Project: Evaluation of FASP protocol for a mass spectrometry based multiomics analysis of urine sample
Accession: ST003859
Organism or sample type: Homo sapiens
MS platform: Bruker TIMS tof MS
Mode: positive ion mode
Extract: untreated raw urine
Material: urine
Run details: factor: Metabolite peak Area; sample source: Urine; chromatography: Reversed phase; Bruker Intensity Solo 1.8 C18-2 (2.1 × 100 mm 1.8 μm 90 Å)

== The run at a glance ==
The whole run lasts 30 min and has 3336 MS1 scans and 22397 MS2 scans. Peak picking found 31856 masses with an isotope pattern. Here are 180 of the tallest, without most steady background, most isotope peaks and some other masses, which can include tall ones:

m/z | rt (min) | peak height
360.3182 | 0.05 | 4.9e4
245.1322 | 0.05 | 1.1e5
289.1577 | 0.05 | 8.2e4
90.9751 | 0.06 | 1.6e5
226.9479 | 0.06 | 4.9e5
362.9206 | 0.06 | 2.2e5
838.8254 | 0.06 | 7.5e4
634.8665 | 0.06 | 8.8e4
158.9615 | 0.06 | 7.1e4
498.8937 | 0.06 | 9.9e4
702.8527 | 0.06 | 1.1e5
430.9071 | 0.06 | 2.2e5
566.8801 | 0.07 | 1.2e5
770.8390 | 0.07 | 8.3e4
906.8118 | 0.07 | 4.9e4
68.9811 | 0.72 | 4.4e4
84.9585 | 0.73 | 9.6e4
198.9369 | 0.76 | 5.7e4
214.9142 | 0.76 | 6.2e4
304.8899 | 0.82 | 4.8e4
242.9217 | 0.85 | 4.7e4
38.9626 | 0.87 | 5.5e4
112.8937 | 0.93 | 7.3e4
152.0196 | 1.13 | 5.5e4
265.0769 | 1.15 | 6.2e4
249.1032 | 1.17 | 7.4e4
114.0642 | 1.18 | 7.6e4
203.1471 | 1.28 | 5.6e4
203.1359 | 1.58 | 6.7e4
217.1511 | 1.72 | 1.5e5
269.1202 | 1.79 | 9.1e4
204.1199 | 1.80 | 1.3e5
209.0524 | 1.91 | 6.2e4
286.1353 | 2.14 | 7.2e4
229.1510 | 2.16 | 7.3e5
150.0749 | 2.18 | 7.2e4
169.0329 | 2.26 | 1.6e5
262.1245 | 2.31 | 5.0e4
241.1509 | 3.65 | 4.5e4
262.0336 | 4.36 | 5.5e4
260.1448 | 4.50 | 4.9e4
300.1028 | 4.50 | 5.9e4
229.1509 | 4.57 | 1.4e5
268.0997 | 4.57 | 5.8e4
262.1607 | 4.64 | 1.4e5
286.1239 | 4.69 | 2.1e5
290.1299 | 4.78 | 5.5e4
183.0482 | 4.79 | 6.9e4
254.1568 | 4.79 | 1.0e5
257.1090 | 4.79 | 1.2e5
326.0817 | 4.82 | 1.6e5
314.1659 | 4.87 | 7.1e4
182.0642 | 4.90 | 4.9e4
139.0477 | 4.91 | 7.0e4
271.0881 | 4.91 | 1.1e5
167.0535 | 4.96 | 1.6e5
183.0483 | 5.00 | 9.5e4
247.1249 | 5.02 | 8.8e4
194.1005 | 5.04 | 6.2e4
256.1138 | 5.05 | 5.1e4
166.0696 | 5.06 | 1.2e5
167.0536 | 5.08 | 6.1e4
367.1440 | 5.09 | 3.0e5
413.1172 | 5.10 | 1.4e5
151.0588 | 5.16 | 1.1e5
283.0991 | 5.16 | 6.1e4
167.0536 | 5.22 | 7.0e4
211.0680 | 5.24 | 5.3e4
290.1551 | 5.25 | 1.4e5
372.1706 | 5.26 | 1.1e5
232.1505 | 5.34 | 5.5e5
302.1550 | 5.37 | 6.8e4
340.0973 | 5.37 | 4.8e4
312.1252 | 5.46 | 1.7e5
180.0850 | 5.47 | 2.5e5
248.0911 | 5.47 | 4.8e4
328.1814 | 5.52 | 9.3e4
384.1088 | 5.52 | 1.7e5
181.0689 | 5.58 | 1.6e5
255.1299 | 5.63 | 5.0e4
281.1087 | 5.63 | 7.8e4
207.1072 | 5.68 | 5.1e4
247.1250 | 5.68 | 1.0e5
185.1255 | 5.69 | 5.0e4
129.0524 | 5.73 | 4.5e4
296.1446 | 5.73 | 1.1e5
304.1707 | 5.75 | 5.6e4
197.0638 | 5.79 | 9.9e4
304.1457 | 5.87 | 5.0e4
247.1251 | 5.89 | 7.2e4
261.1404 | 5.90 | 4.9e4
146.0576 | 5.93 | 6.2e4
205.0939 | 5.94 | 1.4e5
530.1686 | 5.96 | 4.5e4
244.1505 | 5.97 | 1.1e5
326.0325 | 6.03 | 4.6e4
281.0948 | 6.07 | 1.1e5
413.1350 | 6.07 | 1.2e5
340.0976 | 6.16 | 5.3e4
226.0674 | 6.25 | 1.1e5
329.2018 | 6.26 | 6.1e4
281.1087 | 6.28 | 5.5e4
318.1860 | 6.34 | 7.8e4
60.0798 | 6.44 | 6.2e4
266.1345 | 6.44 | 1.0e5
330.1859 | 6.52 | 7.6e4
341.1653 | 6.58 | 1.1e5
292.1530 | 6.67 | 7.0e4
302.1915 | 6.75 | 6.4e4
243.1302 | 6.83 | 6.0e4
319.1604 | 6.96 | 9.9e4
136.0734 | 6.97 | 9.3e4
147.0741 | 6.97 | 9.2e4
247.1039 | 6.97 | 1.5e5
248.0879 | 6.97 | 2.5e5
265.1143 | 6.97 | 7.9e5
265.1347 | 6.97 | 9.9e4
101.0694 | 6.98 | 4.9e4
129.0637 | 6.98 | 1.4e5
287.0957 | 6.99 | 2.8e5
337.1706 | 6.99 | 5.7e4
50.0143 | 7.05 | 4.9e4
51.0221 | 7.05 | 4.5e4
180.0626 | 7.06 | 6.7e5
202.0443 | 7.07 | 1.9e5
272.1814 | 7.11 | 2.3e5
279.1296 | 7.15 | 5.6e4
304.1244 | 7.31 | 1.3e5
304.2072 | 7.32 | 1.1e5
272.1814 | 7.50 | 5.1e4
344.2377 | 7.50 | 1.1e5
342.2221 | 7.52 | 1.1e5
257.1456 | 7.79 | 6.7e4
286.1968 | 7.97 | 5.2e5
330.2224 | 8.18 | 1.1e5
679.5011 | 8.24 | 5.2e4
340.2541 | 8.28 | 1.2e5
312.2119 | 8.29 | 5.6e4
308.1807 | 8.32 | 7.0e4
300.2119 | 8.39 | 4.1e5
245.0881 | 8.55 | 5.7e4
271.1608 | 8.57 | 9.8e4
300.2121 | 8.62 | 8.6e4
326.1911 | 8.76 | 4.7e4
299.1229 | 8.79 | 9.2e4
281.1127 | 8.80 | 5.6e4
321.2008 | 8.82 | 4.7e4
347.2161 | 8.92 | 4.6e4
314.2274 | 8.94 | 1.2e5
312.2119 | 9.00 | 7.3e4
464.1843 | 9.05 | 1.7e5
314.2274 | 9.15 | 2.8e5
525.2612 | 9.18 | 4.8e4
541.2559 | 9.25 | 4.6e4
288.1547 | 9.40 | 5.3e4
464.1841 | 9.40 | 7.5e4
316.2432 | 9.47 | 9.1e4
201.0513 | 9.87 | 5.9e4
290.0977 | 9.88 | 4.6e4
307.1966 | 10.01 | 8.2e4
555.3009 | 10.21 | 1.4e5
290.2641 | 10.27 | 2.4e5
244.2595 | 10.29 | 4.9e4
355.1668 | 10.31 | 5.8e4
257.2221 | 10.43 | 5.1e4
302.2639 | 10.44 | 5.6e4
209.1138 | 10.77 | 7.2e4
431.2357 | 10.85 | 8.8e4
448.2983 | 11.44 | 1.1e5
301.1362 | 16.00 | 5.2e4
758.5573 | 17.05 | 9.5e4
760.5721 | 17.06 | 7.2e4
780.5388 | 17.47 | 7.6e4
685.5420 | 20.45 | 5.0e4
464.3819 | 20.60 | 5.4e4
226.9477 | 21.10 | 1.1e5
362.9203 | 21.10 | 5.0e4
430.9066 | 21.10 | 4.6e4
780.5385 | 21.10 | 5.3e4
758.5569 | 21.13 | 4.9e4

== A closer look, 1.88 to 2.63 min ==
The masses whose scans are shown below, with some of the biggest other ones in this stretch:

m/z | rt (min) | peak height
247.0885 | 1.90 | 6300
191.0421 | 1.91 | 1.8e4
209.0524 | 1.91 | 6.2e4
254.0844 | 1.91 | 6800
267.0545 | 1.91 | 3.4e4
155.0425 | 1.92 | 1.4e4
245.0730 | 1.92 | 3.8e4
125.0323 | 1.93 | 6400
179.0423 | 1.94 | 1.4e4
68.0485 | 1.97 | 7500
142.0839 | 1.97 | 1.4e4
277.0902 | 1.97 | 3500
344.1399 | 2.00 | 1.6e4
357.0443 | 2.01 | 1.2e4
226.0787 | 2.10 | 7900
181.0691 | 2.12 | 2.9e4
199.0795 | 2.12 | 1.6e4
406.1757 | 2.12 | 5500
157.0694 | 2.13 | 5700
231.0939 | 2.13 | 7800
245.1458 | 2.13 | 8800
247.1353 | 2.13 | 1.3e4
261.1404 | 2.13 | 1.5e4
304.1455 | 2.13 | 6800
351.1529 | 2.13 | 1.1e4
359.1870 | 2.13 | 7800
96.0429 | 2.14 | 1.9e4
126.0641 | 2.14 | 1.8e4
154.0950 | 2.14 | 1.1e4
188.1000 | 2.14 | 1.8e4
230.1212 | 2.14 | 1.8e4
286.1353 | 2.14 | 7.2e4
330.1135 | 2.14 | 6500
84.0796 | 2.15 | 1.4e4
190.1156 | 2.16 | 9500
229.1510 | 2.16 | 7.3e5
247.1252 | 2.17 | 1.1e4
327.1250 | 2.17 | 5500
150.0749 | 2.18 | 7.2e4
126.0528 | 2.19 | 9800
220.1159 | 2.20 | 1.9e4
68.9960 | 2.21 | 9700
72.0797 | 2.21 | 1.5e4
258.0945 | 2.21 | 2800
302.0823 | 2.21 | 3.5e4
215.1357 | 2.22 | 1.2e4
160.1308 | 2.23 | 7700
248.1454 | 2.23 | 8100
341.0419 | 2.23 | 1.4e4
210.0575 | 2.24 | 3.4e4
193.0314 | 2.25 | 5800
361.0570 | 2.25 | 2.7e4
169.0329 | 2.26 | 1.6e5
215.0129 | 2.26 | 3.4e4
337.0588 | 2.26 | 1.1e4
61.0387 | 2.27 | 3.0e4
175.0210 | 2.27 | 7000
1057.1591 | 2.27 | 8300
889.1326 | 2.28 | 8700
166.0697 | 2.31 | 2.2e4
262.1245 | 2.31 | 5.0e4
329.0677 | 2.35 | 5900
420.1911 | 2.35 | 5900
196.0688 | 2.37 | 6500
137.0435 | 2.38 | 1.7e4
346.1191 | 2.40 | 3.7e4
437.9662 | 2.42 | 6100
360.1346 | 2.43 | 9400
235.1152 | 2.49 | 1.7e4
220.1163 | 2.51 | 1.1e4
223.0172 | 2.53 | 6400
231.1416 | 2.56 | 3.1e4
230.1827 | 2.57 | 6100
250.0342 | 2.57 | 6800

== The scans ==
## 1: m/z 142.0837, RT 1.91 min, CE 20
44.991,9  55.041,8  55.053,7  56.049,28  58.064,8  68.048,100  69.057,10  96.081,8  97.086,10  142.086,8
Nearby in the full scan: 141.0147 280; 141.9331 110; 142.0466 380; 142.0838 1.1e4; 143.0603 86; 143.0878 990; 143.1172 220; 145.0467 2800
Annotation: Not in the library, but it fragments like 1-(dimethylamino)cyclopropanecarboxylic acid (CN(C)C1(C(=O)O)CC1) offset by +12.0000 = +C. So [M+H]+ of C7H11NO2. The scaffold is a hypothesis.
Assigned peaks:
142.086 = C7H12NO2+ precursor
96.081 = C6H10N+ (CH2O2 lost)
68.048 = C4H6N+ (C3H6O2 lost)
58.064 = C3H8N+ (C4H4O2 lost)
56.049 = C3H6N+ (C4H6O2 lost)
55.053 = C4H7+ (C3H5NO2 lost)

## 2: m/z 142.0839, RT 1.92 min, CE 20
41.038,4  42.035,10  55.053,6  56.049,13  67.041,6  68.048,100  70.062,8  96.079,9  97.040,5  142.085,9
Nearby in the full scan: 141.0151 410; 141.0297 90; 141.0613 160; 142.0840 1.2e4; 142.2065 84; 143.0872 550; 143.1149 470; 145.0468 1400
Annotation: Likely formula C7H11NO2 ([M+H]+, ion C7H12NO2+). Confidence 0.90. Class: Carboxylic acids and derivatives.
Assigned peaks:
142.085 = C7H12NO2+ precursor
96.079 = C6H10N+ (CH2O2 lost)
68.048 = C4H6N+ (C3H6O2 lost)
56.049 = C3H6N+ (C4H6O2 lost)
55.053 = C4H7+ (C3H5NO2 lost)
42.035 = C2H4N+
41.038 = C3H5+

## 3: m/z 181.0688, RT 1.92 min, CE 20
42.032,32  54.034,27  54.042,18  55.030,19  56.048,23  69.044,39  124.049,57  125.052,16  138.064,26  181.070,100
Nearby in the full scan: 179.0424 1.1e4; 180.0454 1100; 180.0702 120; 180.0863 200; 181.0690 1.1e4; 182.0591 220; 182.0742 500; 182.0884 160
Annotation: Likely formula C7H8N4O2 ([M+H]+, ion C7H9N4O2+). Confidence 0.92.
Assigned peaks:
181.070 = C7H9N4O2+ precursor
138.064 = C6H8N3O+ (HNCO lost)
124.049 = C5H6N3O+ (C2H3NO lost)
69.044 = C3H5N2+
56.048 = C3H6N+
55.030 = C2H3N2+
54.034 = C3H4N+
42.032 = C2H4N+
Possible structures for C7H8N4O2 [M+H]+ (probability):
0.16 1,8-dimethyl-3,7-dihydropurine-2,6-dione, Cc1nc2[nH]c(=O)n(C)c(=O)c2[nH]1
0.13 3,6-dimethyl-7,9-dihydropurine-2,8-dione, Cc1nc(=O)n(C)c2[nH]c(=O)[nH]c12
0.12 Paraxanthine, Cn1c(O)nc2ncn(C)c2c1=O
0.06 1,7-dimethyl-9H-purine-6,8-dione, Cn1cnc2[nH]c(=O)n(C)c2c1=O
0.53 not listed

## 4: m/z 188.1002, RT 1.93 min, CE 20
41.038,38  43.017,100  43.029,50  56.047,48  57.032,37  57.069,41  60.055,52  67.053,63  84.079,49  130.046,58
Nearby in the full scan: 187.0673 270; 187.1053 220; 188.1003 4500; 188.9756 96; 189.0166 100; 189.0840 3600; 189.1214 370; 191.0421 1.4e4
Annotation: Likely formula C7H13N3O3 ([M+H]+, ion C7H14N3O3+). Confidence 0.92.
Assigned peaks:
84.079 = C5H10N+
67.053 = C5H7+
57.069 = C4H9+
56.047 = C3H6N+
43.017 = C2H3O+
41.038 = C3H5+
Possible structures for C7H13N3O3 [M+H]+ (probability):
0.22 6-(diaminomethylideneamino)-2-oxohexanoic acid, NC(N)=NCCCCC(=O)C(=O)O
0.14 5-guanidino-3-methyl-2-oxopentanoic acid, CC(CCNC(=N)N)C(=O)C(=O)O
0.64 not listed

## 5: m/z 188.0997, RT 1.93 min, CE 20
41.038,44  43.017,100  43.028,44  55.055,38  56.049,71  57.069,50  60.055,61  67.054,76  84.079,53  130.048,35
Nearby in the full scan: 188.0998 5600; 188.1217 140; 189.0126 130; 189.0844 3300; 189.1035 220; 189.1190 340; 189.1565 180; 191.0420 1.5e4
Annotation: Likely formula C7H13N3O3 ([M+H]+, ion C7H14N3O3+). Confidence 0.93.
Assigned peaks:
130.048 = C5H8NO3+ (C2H6N2 lost)
84.079 = C5H10N+
67.054 = C5H7+
57.069 = C4H9+
56.049 = C3H6N+
55.055 = C4H7+
43.017 = C2H3O+
41.038 = C3H5+
Possible structures for C7H13N3O3 [M+H]+ (probability):
0.22 6-(diaminomethylideneamino)-2-oxohexanoic acid, NC(N)=NCCCCC(=O)C(=O)O
0.14 5-guanidino-3-methyl-2-oxopentanoic acid, CC(CCNC(=N)N)C(=O)C(=O)O
0.64 not listed

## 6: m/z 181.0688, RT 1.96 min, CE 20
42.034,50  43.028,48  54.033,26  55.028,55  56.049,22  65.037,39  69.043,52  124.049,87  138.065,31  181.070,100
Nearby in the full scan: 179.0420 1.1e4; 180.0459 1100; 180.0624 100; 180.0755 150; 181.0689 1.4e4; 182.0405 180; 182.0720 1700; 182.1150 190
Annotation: Likely formula C7H8N4O2 ([M+H]+, ion C7H9N4O2+). Confidence 0.95.
Assigned peaks:
181.070 = C7H9N4O2+ precursor
138.065 = C6H8N3O+ (HNCO lost)
124.049 = C5H6N3O+ (C2H3NO lost)
69.043 = C3H5N2+
65.037 = C5H5+
56.049 = C3H6N+
55.028 = C2H3N2+
54.033 = C3H4N+
42.034 = C2H4N+
Possible structures for C7H8N4O2 [M+H]+ (probability):
0.16 1,8-dimethyl-3,7-dihydropurine-2,6-dione, Cc1nc2[nH]c(=O)n(C)c(=O)c2[nH]1
0.13 3,6-dimethyl-7,9-dihydropurine-2,8-dione, Cc1nc(=O)n(C)c2[nH]c(=O)[nH]c12
0.12 Paraxanthine, Cn1c(O)nc2ncn(C)c2c1=O
0.06 1,7-dimethyl-9H-purine-6,8-dione, Cn1cnc2[nH]c(=O)n(C)c2c1=O
0.53 not listed

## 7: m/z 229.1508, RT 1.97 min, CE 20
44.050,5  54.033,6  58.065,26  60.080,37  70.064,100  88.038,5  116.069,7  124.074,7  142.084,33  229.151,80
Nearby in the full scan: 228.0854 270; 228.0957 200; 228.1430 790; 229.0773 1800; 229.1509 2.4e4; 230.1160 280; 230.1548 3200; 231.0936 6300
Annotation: The ion is C11H21N2O3+. Confidence 0.98. Class: Carboxylic acids and derivatives.
Assigned peaks:
142.084 = C7H12NO2+ (C4H9NO lost)
124.074 = C7H10NO+
116.069 = C5H10NO2+
88.038 = C3H6NO2+
70.064 = C4H8N+
60.080 = C3H10N+
58.065 = C3H8N+
54.033 = C3H4N+
44.050 = C2H6N+
Possible structures for C11H20N2O3 [M]+ (probability):
0.10 Tmap, CC(C(=O)N1CCCC1C(=O)[O-])[N+](C)(C)C
0.90 not listed

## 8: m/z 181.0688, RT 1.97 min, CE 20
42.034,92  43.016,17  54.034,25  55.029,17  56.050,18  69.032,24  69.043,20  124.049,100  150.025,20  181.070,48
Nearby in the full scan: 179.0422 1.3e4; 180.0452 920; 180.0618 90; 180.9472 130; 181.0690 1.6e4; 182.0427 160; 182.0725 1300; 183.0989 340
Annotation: Likely formula C7H8N4O2 ([M+H]+, ion C7H9N4O2+). Confidence 0.94.
Assigned peaks:
181.070 = C7H9N4O2+ precursor
124.049 = C5H6N3O+ (C2H3NO lost)
69.043 = C3H5N2+
69.032 = C4H5O+
56.050 = C3H6N+
55.029 = C2H3N2+
54.034 = C3H4N+
43.016 = C2H3O+
42.034 = C2H4N+
Possible structures for C7H8N4O2 [M+H]+ (probability):
0.16 1,8-dimethyl-3,7-dihydropurine-2,6-dione, Cc1nc2[nH]c(=O)n(C)c(=O)c2[nH]1
0.13 3,6-dimethyl-7,9-dihydropurine-2,8-dione, Cc1nc(=O)n(C)c2[nH]c(=O)[nH]c12
0.12 Paraxanthine, Cn1c(O)nc2ncn(C)c2c1=O
0.06 1,7-dimethyl-9H-purine-6,8-dione, Cn1cnc2[nH]c(=O)n(C)c2c1=O
0.53 not listed

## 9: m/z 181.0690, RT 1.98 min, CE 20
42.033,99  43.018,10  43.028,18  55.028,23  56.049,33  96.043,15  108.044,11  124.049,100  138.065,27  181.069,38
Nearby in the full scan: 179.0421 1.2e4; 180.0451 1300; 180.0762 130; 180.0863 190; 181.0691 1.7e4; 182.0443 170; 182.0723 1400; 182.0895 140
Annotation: Likely formula C7H8N4O2 ([M+H]+, ion C7H9N4O2+). Confidence 0.96.
Assigned peaks:
181.069 = C7H9N4O2+ precursor
138.065 = C6H8N3O+ (HNCO lost)
124.049 = C5H6N3O+ (C2H3NO lost)
108.044 = C6H6NO+ (CH3N3O lost)
96.043 = C5H6NO+ (C2H3N3O lost)
56.049 = C3H6N+
55.028 = C2H3N2+
43.018 = C2H3O+
42.033 = C2H4N+
Possible structures for C7H8N4O2 [M+H]+ (probability):
0.16 1,8-dimethyl-3,7-dihydropurine-2,6-dione, Cc1nc2[nH]c(=O)n(C)c(=O)c2[nH]1
0.13 3,6-dimethyl-7,9-dihydropurine-2,8-dione, Cc1nc(=O)n(C)c2[nH]c(=O)[nH]c12
0.12 Paraxanthine, Cn1c(O)nc2ncn(C)c2c1=O
0.06 1,7-dimethyl-9H-purine-6,8-dione, Cn1cnc2[nH]c(=O)n(C)c2c1=O
0.53 not listed

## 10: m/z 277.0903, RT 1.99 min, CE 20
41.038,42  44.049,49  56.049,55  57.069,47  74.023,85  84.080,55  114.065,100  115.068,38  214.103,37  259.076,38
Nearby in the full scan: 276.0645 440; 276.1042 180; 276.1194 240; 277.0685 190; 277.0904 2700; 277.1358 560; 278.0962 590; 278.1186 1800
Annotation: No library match. Formula: undetermined. Small ions: 84.080 C5H10N+, 74.023 C2H4NO2+, 57.069 C4H9+, 56.049 C3H6N+, 44.049 C2H6N+, 41.038 C3H5+.

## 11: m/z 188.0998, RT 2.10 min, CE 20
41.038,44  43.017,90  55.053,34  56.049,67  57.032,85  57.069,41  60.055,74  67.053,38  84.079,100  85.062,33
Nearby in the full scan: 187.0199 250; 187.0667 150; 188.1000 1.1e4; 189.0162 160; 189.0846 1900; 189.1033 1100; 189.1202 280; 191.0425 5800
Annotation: Likely formula C7H13N3O3 ([M+H]+, ion C7H14N3O3+). Confidence 0.93.
Assigned peaks:
84.079 = C5H10N+
67.053 = C5H7+
57.069 = C4H9+
57.032 = C3H5O+
56.049 = C3H6N+
55.053 = C4H7+
43.017 = C2H3O+
41.038 = C3H5+
Possible structures for C7H13N3O3 [M+H]+ (probability):
0.22 6-(diaminomethylideneamino)-2-oxohexanoic acid, NC(N)=NCCCCC(=O)C(=O)O
0.14 5-guanidino-3-methyl-2-oxopentanoic acid, CC(CCNC(=N)N)C(=O)C(=O)O
0.64 not listed

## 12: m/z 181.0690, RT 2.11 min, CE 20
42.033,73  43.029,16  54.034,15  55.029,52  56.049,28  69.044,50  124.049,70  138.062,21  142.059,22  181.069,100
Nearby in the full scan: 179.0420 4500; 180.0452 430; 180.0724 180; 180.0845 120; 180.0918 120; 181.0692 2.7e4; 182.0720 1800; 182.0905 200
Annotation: Likely formula C7H8N4O2 ([M+H]+, ion C7H9N4O2+). Confidence 0.96.
Assigned peaks:
181.069 = C7H9N4O2+ precursor
142.059 = C5H8N3O2+ (C2HN lost)
124.049 = C5H6N3O+ (C2H3NO lost)
69.044 = C3H5N2+
56.049 = C3H6N+
55.029 = C2H3N2+
54.034 = C3H4N+
42.033 = C2H4N+
Possible structures for C7H8N4O2 [M+H]+ (probability):
0.16 1,8-dimethyl-3,7-dihydropurine-2,6-dione, Cc1nc2[nH]c(=O)n(C)c(=O)c2[nH]1
0.13 3,6-dimethyl-7,9-dihydropurine-2,8-dione, Cc1nc(=O)n(C)c2[nH]c(=O)[nH]c12
0.12 Paraxanthine, Cn1c(O)nc2ncn(C)c2c1=O
0.06 1,7-dimethyl-9H-purine-6,8-dione, Cn1cnc2[nH]c(=O)n(C)c2c1=O
0.53 not listed

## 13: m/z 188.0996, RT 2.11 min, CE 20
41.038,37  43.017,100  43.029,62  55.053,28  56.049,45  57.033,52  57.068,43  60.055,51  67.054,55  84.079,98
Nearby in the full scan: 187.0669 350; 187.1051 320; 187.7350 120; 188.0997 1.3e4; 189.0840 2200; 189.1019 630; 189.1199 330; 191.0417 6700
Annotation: Likely formula C7H13N3O3 ([M+H]+, ion C7H14N3O3+). Confidence 0.93.
Assigned peaks:
84.079 = C5H10N+
67.054 = C5H7+
57.068 = C4H9+
57.033 = C3H5O+
56.049 = C3H6N+
55.053 = C4H7+
43.017 = C2H3O+
41.038 = C3H5+
Possible structures for C7H13N3O3 [M+H]+ (probability):
0.22 6-(diaminomethylideneamino)-2-oxohexanoic acid, NC(N)=NCCCCC(=O)C(=O)O
0.14 5-guanidino-3-methyl-2-oxopentanoic acid, CC(CCNC(=N)N)C(=O)C(=O)O
0.64 not listed

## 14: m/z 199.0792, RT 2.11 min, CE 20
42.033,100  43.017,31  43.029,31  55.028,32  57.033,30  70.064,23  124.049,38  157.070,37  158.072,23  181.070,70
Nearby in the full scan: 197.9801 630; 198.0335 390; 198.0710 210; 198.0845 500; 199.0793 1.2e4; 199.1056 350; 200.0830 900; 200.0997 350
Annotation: The ion is C7H11N4O3+. Another ion of the same compound would help confirm this. Confidence 0.92.
Assigned peaks:
181.070 = C7H9N4O2+ (H2O lost)
157.070 = C5H9N4O2+ (C2H2O lost)
124.049 = C5H6N3O+ (C2H5NO2 lost)
70.064 = C4H8N+
57.033 = C3H5O+
55.028 = C2H3N2+
43.017 = C2H3O+
42.033 = C2H4N+

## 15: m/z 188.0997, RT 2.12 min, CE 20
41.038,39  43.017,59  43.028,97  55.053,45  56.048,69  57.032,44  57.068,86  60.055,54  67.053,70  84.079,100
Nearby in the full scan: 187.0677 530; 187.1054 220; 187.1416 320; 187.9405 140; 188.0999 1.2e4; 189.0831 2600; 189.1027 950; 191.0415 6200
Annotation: Likely formula C7H13N3O3 ([M+H]+, ion C7H14N3O3+). Confidence 0.94.
Assigned peaks:
84.079 = C5H10N+
67.053 = C5H7+
57.068 = C4H9+
56.048 = C3H6N+
55.053 = C4H7+
43.017 = C2H3O+
41.038 = C3H5+
Possible structures for C7H13N3O3 [M+H]+ (probability):
0.22 6-(diaminomethylideneamino)-2-oxohexanoic acid, NC(N)=NCCCCC(=O)C(=O)O
0.14 5-guanidino-3-methyl-2-oxopentanoic acid, CC(CCNC(=N)N)C(=O)C(=O)O
0.64 not listed

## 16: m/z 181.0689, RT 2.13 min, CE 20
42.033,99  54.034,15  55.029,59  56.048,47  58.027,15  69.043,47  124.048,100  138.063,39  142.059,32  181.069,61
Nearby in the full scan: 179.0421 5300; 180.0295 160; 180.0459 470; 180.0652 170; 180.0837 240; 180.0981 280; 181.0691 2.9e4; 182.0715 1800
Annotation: Appears at about the same time as scan 14, whose fragments include this mass, so it may be a piece broken off in the ion source. From this scan alone: Likely formula C7H8N4O2 ([M+H]+, ion C7H9N4O2+). Confidence 0.97.
Assigned peaks:
142.059 = C5H8N3O2+ (C2HN lost)
124.048 = C5H6N3O+ (C2H3NO lost)
69.043 = C3H5N2+
56.048 = C3H6N+
55.029 = C2H3N2+
54.034 = C3H4N+
42.033 = C2H4N+
Possible structures for C7H8N4O2 [M+H]+ (probability):
0.16 1,8-dimethyl-3,7-dihydropurine-2,6-dione, Cc1nc2[nH]c(=O)n(C)c(=O)c2[nH]1
0.13 3,6-dimethyl-7,9-dihydropurine-2,8-dione, Cc1nc(=O)n(C)c2[nH]c(=O)[nH]c12
0.12 Paraxanthine, Cn1c(O)nc2ncn(C)c2c1=O
0.06 1,7-dimethyl-9H-purine-6,8-dione, Cn1cnc2[nH]c(=O)n(C)c2c1=O
0.53 not listed

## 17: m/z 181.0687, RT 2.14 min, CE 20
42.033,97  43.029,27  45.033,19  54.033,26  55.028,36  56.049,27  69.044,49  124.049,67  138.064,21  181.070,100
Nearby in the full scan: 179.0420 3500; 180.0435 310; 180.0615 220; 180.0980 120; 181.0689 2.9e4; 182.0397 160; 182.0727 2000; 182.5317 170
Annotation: Appears at about the same time as scan 14, whose fragments include this mass, so it may be a piece formed before the scan. Going by this scan only: Likely formula C7H8N4O2 ([M+H]+, ion C7H9N4O2+). Confidence 0.97.
Assigned peaks:
181.070 = C7H9N4O2+ precursor
138.064 = C6H8N3O+ (HNCO lost)
124.049 = C5H6N3O+ (C2H3NO lost)
69.044 = C3H5N2+
56.049 = C3H6N+
55.028 = C2H3N2+
54.033 = C3H4N+
45.033 = C2H5O+
42.033 = C2H4N+
Possible structures for C7H8N4O2 [M+H]+ (probability):
0.16 1,8-dimethyl-3,7-dihydropurine-2,6-dione, Cc1nc2[nH]c(=O)n(C)c(=O)c2[nH]1
0.13 3,6-dimethyl-7,9-dihydropurine-2,8-dione, Cc1nc(=O)n(C)c2[nH]c(=O)[nH]c12
0.12 Paraxanthine, Cn1c(O)nc2ncn(C)c2c1=O
0.06 1,7-dimethyl-9H-purine-6,8-dione, Cn1cnc2[nH]c(=O)n(C)c2c1=O
0.53 not listed

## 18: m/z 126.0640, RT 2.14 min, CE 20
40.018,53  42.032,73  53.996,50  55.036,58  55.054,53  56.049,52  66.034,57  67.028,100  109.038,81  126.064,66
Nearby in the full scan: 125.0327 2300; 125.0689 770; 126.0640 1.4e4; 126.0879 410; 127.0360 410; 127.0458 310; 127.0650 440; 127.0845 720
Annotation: Tentatively 3-Methyl-cytosine, CN1C(=N)C=CNC1=O (C5H7N3O, [M+H]+). This scan alone may not settle the call. Confidence 0.50.
Assigned peaks:
126.064 = C5H8N3O+ precursor
109.038 = C5H5N2O+ (NH3 lost)
67.028 = C3H3N2+ (C2H5NO lost)
66.034 = C4H4N+ (CH4N2O lost)
56.049 = C3H6N+ (C2H2N2O lost)
55.054 = C4H7+ (CHN3O lost)
53.996 = C2NO+ (C3H8N2 lost)
42.032 = C2H4N+ (C3H4N2O lost)
40.018 = C2H2N+ (C3H6N2O lost)
Possible structures for C5H7N3O [M+H]+ (probability):
0.50 3-Methyl-cytosine, CN1C(=N)C=CNC1=O
0.10 2-methoxypyrimidin-4-amine, COc1nccc(N)n1
0.09 5-methylcytosine, Cc1cnc(=O)[nH]c1N
0.31 not listed

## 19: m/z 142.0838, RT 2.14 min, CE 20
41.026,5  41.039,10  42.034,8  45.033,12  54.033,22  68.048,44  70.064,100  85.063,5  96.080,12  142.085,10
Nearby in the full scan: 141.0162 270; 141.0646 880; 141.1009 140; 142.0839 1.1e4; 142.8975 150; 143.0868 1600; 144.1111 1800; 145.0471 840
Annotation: The ion is C7H12NO2+. May be an in-source fragment. Confidence 0.99.
Assigned peaks:
142.085 = C7H12NO2+ precursor
96.080 = C6H10N+ (CH2O2 lost)
85.063 = C5H9O+ (C2H3NO lost)
70.064 = C4H8N+ (C3H4O2 lost)
68.048 = C4H6N+ (C3H6O2 lost)
54.033 = C3H4N+ (C4H8O2 lost)
45.033 = C2H5O+ (C5H7NO lost)
42.034 = C2H4N+
41.039 = C3H5+

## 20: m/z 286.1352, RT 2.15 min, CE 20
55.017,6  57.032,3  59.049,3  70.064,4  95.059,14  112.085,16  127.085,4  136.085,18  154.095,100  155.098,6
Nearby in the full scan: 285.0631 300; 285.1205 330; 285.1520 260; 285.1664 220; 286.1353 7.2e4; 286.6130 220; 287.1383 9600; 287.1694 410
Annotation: Likely formula C12H19N3O5 ([M+H]+, ion C12H20N3O5+). Confidence 0.78.
Assigned peaks:
154.095 = C7H12N3O+
136.085 = C7H10N3+
112.085 = C5H10N3+
95.059 = C5H7N2+
55.017 = C3H3O+
Possible structures for C12H19N3O5 [M+H]+ (probability):
0.17 CC(=O)NCCc1cn(C2OC(CO)C(O)C2O)cn1 (in silico)
0.83 not listed

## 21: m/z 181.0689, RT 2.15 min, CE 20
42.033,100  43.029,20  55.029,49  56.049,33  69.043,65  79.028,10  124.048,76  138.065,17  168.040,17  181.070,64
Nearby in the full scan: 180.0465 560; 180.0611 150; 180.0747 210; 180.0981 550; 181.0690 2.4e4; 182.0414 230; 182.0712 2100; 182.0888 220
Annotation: Elutes with scan 14, whose fragments include this mass, so it may be a piece broken off in the ion source. From this scan alone: Likely formula C7H8N4O2 ([M+H]+, ion C7H9N4O2+). Confidence 0.95.
Assigned peaks:
181.070 = C7H9N4O2+ precursor
138.065 = C6H8N3O+ (HNCO lost)
124.048 = C5H6N3O+ (C2H3NO lost)
79.028 = C4H3N2+
69.043 = C3H5N2+
56.049 = C3H6N+
55.029 = C2H3N2+
42.033 = C2H4N+
Possible structures for C7H8N4O2 [M+H]+ (probability):
0.16 1,8-dimethyl-3,7-dihydropurine-2,6-dione, Cc1nc2[nH]c(=O)n(C)c(=O)c2[nH]1
0.13 3,6-dimethyl-7,9-dihydropurine-2,8-dione, Cc1nc(=O)n(C)c2[nH]c(=O)[nH]c12
0.12 Paraxanthine, Cn1c(O)nc2ncn(C)c2c1=O
0.06 1,7-dimethyl-9H-purine-6,8-dione, Cn1cnc2[nH]c(=O)n(C)c2c1=O
0.53 not listed

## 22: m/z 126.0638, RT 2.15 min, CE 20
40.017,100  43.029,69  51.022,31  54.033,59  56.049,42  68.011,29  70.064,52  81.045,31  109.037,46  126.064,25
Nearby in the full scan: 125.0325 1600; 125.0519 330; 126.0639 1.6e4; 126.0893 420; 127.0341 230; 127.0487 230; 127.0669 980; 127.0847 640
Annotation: Likely formula C5H7N3O ([M+H]+, ion C5H8N3O+). This scan alone may not settle the call. Confidence 0.73.
Assigned peaks:
126.064 = C5H8N3O+ precursor
81.045 = C4H5N2+ (CH3NO lost)
70.064 = C4H8N+ (CN2O lost)
56.049 = C3H6N+ (C2H2N2O lost)
54.033 = C3H4N+ (C2H4N2O lost)
51.022 = C4H3+ (CH5N3O lost)
40.017 = C2H2N+ (C3H6N2O lost)
Possible structures for C5H7N3O [M+H]+ (probability):
0.07 5-methylcytosine, Cc1cnc(=O)[nH]c1N
0.04 1-Methylcytosine, Cn1ccc(N)nc1=O
0.04 2-methoxypyrimidin-4-amine, COc1nccc(N)n1
0.85 not listed

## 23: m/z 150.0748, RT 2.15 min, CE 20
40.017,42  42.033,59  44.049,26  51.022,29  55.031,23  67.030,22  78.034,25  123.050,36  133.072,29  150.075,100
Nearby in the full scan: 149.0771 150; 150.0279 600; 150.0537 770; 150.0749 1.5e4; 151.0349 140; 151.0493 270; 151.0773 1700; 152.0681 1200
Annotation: Best ion formula, uncertain: C6H8N5+. This scan alone may not settle the call. Confidence 0.70.
Assigned peaks:
150.075 = C6H8N5+ precursor
67.030 = C3H3N2+ (C3H5N3 lost)
44.049 = C2H6N+
42.033 = C2H4N+
40.017 = C2H2N+
Possible structures for C6H7N5 [M+H]+ (probability):
0.21 3-methyladenine, Cn1cnc(N)c2ncnc1-2
0.79 not listed

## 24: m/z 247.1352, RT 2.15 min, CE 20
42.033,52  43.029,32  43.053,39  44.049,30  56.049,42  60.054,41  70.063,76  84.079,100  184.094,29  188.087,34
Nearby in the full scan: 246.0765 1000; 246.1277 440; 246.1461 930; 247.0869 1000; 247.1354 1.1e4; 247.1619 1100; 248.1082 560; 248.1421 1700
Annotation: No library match. Formula: undetermined. Small ions: 44.049 C2H6N+, 43.053 C3H7+, 42.033 C2H4N+.

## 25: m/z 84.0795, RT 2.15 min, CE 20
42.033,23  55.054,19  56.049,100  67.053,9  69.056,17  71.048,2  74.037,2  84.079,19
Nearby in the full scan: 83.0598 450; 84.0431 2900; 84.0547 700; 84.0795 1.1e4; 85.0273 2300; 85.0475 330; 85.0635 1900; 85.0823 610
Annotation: This mass peaks at the same time as that of scan 4, whose fragments include this mass, so it may be a piece formed before the scan. Without that clue: Likely formula C5H9N ([M+H]+, ion C5H10N+). Confidence 0.86.
Assigned peaks:
84.079 = C5H10N+ precursor
67.053 = C5H7+ (NH3 lost)
56.049 = C3H6N+ (C2H4 lost)
55.054 = C4H7+ (CH3N lost)
42.033 = C2H4N+ (C3H6 lost)
Possible structures for C5H9N [M+H]+ (probability):
0.09 Pentanenitrile, CCCCC#N
0.05 2-ethyl-3-methyl-2H-azirine, CCC1N=C1C
0.05 2-Methylbutyronitrile, CCC(C)C#N
0.81 not listed

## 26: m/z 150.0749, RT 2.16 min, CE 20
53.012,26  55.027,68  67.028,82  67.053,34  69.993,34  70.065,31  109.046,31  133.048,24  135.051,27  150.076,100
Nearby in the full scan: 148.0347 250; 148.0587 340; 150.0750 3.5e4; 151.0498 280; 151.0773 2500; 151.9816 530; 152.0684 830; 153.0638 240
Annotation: Best ion formula, uncertain: C6H8N5+. This scan alone may not settle the call.

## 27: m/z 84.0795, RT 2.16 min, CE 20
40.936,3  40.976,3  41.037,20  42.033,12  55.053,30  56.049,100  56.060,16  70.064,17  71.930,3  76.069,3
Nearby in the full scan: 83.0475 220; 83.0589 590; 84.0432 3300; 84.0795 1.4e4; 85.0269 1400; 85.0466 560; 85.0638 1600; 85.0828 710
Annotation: This mass peaks at the same time as that of scan 4, which has this ion among its fragments, so it may be a piece formed before the scan. Without that clue: Likely formula C5H9N ([M+H]+, ion C5H10N+). Confidence 0.83.
Assigned peaks:
70.064 = C4H8N+ (CH2 lost)
56.049 = C3H6N+ (C2H4 lost)
55.053 = C4H7+ (CH3N lost)
42.033 = C2H4N+ (C3H6 lost)
41.037 = C3H5+ (C2H5N lost)
Possible structures for C5H9N [M+H]+ (probability):
0.09 Pentanenitrile, CCCCC#N
0.05 2-ethyl-3-methyl-2H-azirine, CCC1N=C1C
0.05 2-Methylbutyronitrile, CCC(C)C#N
0.81 not listed

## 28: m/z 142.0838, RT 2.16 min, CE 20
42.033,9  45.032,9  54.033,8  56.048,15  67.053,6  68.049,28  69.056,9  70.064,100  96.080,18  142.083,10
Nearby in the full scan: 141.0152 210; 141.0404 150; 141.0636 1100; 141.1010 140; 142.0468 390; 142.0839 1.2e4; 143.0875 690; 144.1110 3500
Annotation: The ion is C7H12NO2+. Confidence 0.99.
Assigned peaks:
96.080 = C6H10N+ (CH2O2 lost)
70.064 = C4H8N+ (C3H4O2 lost)
68.049 = C4H6N+ (C3H6O2 lost)
67.053 = C5H7+ (C2H5NO2 lost)
56.048 = C3H6N+ (C4H6O2 lost)
54.033 = C3H4N+ (C4H8O2 lost)
45.032 = C2H5O+ (C5H7NO lost)
42.033 = C2H4N+

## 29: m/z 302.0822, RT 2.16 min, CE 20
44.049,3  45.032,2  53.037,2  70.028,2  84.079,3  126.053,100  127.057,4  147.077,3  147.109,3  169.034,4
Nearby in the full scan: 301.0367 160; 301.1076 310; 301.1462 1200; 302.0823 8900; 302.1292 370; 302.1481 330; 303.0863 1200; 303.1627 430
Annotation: Best ion formula, uncertain: C12H16NO8+. Confidence 0.82.
Assigned peaks:
126.053 = C6H8NO2+

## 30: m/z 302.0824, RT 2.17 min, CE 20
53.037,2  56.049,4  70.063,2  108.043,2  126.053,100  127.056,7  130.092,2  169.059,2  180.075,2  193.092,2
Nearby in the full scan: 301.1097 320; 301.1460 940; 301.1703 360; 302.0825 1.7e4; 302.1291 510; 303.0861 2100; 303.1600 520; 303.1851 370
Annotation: Best ion formula, uncertain: C12H16NO8+. Confidence 0.82.
Assigned peaks:
126.053 = C6H8NO2+

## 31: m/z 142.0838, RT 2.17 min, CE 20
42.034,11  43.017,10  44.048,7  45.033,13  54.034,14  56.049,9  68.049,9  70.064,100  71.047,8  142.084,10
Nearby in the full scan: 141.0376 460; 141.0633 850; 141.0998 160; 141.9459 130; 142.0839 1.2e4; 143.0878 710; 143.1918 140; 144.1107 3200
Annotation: The ion is C7H12NO2+. Confidence 0.99.
Assigned peaks:
142.084 = C7H12NO2+ precursor
70.064 = C4H8N+ (C3H4O2 lost)
68.049 = C4H6N+ (C3H6O2 lost)
56.049 = C3H6N+ (C4H6O2 lost)
54.034 = C3H4N+ (C4H8O2 lost)
45.033 = C2H5O+ (C5H7NO lost)
44.048 = C2H6N+ (C5H6O2 lost)
43.017 = C2H3O+ (C5H9NO lost)
42.034 = C2H4N+
Possible structures for C7H12NO2 [M]+ (probability):
0.19 1-ethylidenepyrrolidin-1-ium-2-carboxylic acid, CC=[N+]1CCCC1C(=O)O
0.15 CC(C(=O)O)[N+]1=CCCC1 (in silico)
0.66 not listed

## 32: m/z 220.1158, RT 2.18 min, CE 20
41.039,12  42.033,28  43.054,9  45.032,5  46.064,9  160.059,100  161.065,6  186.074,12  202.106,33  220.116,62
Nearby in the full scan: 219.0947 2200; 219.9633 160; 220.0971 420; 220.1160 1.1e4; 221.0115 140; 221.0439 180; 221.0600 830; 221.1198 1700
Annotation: Tentatively Zeatin, CC(=CCNc1nc[nH]c2ncnc1-2)CO or a related isomer (C10H13N5O, [M+H]+). Confidence 0.51. Class: Imidazopyrimidines.
Assigned peaks:
220.116 = C10H14N5O+ precursor
202.106 = C10H12N5+ (H2O lost)
160.059 = C7H6N5+ (C3H8O lost)
46.064 = C2H8N+
43.054 = C3H7+
42.033 = C2H4N+
41.039 = C3H5+
Possible structures for C10H13N5O [M+H]+ (probability):
0.44 Zeatin, CC(=CCNc1nc[nH]c2ncnc1-2)CO
0.10 1-(6-amino-7H-purin-2-yl)-3-methylbut-2-en-1-ol, CC(C)=CC(O)c1nc(N)c2[nH]cnc2n1
0.04 C=C(C)C(O)CNc1ncnc2nc[nH]c12 (in silico)
0.03 CC(C)C1Nc2c3ncnc-3ncn2C1O (in silico)
0.39 not listed

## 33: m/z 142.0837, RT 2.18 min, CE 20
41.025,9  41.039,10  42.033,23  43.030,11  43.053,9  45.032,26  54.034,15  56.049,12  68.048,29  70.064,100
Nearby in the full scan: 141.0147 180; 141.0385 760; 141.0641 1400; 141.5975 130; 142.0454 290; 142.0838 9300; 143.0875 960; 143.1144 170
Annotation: The ion is C7H12NO2+. Confidence 0.99.
Assigned peaks:
70.064 = C4H8N+ (C3H4O2 lost)
68.048 = C4H6N+ (C3H6O2 lost)
56.049 = C3H6N+ (C4H6O2 lost)
54.034 = C3H4N+ (C4H8O2 lost)
45.032 = C2H5O+ (C5H7NO lost)
43.053 = C3H7+ (C4H5NO2 lost)
42.033 = C2H4N+
41.039 = C3H5+
Possible structures for C7H12NO2 [M]+ (probability):
0.19 1-ethylidenepyrrolidin-1-ium-2-carboxylic acid, CC=[N+]1CCCC1C(=O)O
0.15 CC(C(=O)O)[N+]1=CCCC1 (in silico)
0.66 not listed

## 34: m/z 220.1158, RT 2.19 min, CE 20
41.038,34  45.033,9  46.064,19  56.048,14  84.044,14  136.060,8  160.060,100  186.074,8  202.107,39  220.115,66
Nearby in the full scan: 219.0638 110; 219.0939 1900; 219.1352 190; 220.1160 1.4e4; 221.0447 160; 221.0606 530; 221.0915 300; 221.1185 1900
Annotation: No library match. Formula: undetermined. Mass differences fit H2O to 202.107. Small ions: 84.044 C4H6NO+, 56.048 C3H6N+, 46.064 C2H8N+, 45.033 C2H5O+, 41.038 C3H5+.

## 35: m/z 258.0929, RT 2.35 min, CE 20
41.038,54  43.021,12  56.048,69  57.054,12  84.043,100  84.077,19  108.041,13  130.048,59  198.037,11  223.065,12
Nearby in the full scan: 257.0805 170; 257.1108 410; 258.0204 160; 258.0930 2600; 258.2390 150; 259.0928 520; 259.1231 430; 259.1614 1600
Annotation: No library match. Candidate ion formulas, none certain: C11H16NO6+ 0.60; C9H17NNaO6+ 0.22. Top candidate: [M+H]+ of C11H15NO6. Assuming C11H16NO6+: assigned product ions: 198.037 C8H8NO5+, 130.048 C5H8NO3+, 84.043 C4H6NO+, 56.048 C3H6N+, 41.038 C3H5+.

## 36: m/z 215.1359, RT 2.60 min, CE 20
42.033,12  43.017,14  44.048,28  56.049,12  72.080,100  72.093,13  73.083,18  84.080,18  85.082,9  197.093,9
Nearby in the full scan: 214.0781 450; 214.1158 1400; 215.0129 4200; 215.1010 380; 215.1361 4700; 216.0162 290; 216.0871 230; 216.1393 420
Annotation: Likely formula C10H18N2O3 ([M+H]+, ion C10H19N2O3+). Confidence 0.90. Class: Carboxylic acids and derivatives. This scan alone may not settle the call. The spectrum may be mixed.
Assigned peaks:
84.080 = C5H10N+
72.080 = C4H10N+
56.049 = C3H6N+
44.048 = C2H6N+
43.017 = C2H3O+
42.033 = C2H4N+

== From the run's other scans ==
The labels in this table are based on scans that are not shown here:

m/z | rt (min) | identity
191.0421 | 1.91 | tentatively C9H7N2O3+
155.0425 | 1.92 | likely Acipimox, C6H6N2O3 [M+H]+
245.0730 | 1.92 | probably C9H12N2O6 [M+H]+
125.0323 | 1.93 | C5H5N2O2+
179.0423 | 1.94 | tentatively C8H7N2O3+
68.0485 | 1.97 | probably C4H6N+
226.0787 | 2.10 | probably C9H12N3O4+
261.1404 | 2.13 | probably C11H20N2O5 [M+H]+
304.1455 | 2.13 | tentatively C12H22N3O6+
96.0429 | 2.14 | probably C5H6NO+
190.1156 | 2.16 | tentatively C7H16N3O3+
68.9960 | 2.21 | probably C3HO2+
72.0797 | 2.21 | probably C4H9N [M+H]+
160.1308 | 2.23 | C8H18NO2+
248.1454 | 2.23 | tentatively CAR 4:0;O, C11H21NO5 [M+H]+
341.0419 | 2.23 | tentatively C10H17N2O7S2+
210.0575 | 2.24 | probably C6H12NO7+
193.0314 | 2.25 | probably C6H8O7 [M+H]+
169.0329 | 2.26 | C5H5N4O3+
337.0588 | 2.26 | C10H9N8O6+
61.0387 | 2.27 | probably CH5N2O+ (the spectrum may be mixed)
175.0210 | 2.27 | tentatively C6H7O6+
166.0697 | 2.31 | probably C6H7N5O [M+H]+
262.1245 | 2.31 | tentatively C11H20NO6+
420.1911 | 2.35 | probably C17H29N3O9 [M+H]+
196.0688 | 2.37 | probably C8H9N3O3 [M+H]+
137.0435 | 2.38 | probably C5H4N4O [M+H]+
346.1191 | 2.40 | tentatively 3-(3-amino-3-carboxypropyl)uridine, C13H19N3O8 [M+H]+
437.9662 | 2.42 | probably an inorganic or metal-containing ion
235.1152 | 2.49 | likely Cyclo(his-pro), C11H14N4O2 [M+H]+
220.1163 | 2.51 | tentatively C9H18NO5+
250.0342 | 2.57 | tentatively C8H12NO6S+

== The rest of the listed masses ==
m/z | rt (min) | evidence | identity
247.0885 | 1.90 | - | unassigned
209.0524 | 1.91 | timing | probably [M+H-2H2O]+ of the molecule that gives 245.0730 (C9H12N2O6)
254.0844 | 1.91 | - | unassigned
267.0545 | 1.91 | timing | probably [M+Na]+ of the molecule that gives 245.0730 (C9H12N2O6)
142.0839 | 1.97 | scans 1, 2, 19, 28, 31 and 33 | probably C7H11NO2 [M+H]+
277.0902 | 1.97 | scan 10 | unassigned
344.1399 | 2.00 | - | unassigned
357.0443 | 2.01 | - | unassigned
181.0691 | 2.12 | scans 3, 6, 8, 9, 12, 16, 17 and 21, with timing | C7H9N4O2+, probably an in-source fragment of the molecule that gives 199.0795 (C7H11N4O3+)
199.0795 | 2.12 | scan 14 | probably C7H11N4O3+
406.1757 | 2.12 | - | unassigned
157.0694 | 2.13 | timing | probably an in-source fragment of the molecule that gives 199.0795 (C7H11N4O3+)
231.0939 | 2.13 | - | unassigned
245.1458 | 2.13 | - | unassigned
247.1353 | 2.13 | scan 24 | unassigned
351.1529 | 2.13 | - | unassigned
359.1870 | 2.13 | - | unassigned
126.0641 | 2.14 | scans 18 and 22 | tentatively 3-Methyl-cytosine, C5H7N3O [M+H]+
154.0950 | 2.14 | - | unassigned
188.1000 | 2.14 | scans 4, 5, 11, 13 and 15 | probably C7H13N3O3 [M+H]+
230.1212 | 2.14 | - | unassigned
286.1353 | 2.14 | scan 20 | probably C12H19N3O5 [M+H]+
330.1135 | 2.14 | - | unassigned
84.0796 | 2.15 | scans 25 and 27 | probably C5H9N [M+H]+
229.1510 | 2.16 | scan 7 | C11H21N2O3+
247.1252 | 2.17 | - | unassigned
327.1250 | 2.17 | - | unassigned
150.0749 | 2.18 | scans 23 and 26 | tentatively C6H8N5+
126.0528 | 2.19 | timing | probably an in-source fragment of the molecule that gives 302.0823 (tentatively C12H16NO8+)
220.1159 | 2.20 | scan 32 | tentatively Zeatin or an isomer, C10H13N5O [M+H]+
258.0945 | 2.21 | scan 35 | unassigned
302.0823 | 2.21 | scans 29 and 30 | tentatively C12H16NO8+
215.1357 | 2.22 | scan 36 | probably C10H18N2O3 [M+H]+ (the spectrum may be mixed)
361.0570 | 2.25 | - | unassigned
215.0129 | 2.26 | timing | probably [M+Na]+ of the molecule that gives 193.0314 (C6H8O7)
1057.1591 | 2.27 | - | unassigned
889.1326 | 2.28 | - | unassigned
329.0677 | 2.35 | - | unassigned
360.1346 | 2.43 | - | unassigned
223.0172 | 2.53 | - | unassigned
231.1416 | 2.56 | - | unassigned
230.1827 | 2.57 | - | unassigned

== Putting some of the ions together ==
- At 1.92 min, 3 masses probably come from one molecule, C9H12N2O6: 245.0730 [M+H]+, 267.0545 [M+Na]+ and 209.0524 [M+H-2H2O]+.
- At 2.25 min, 2 masses probably come from one molecule, C6H8O7: 193.0314 [M+H]+ and 215.0129 [M+Na]+.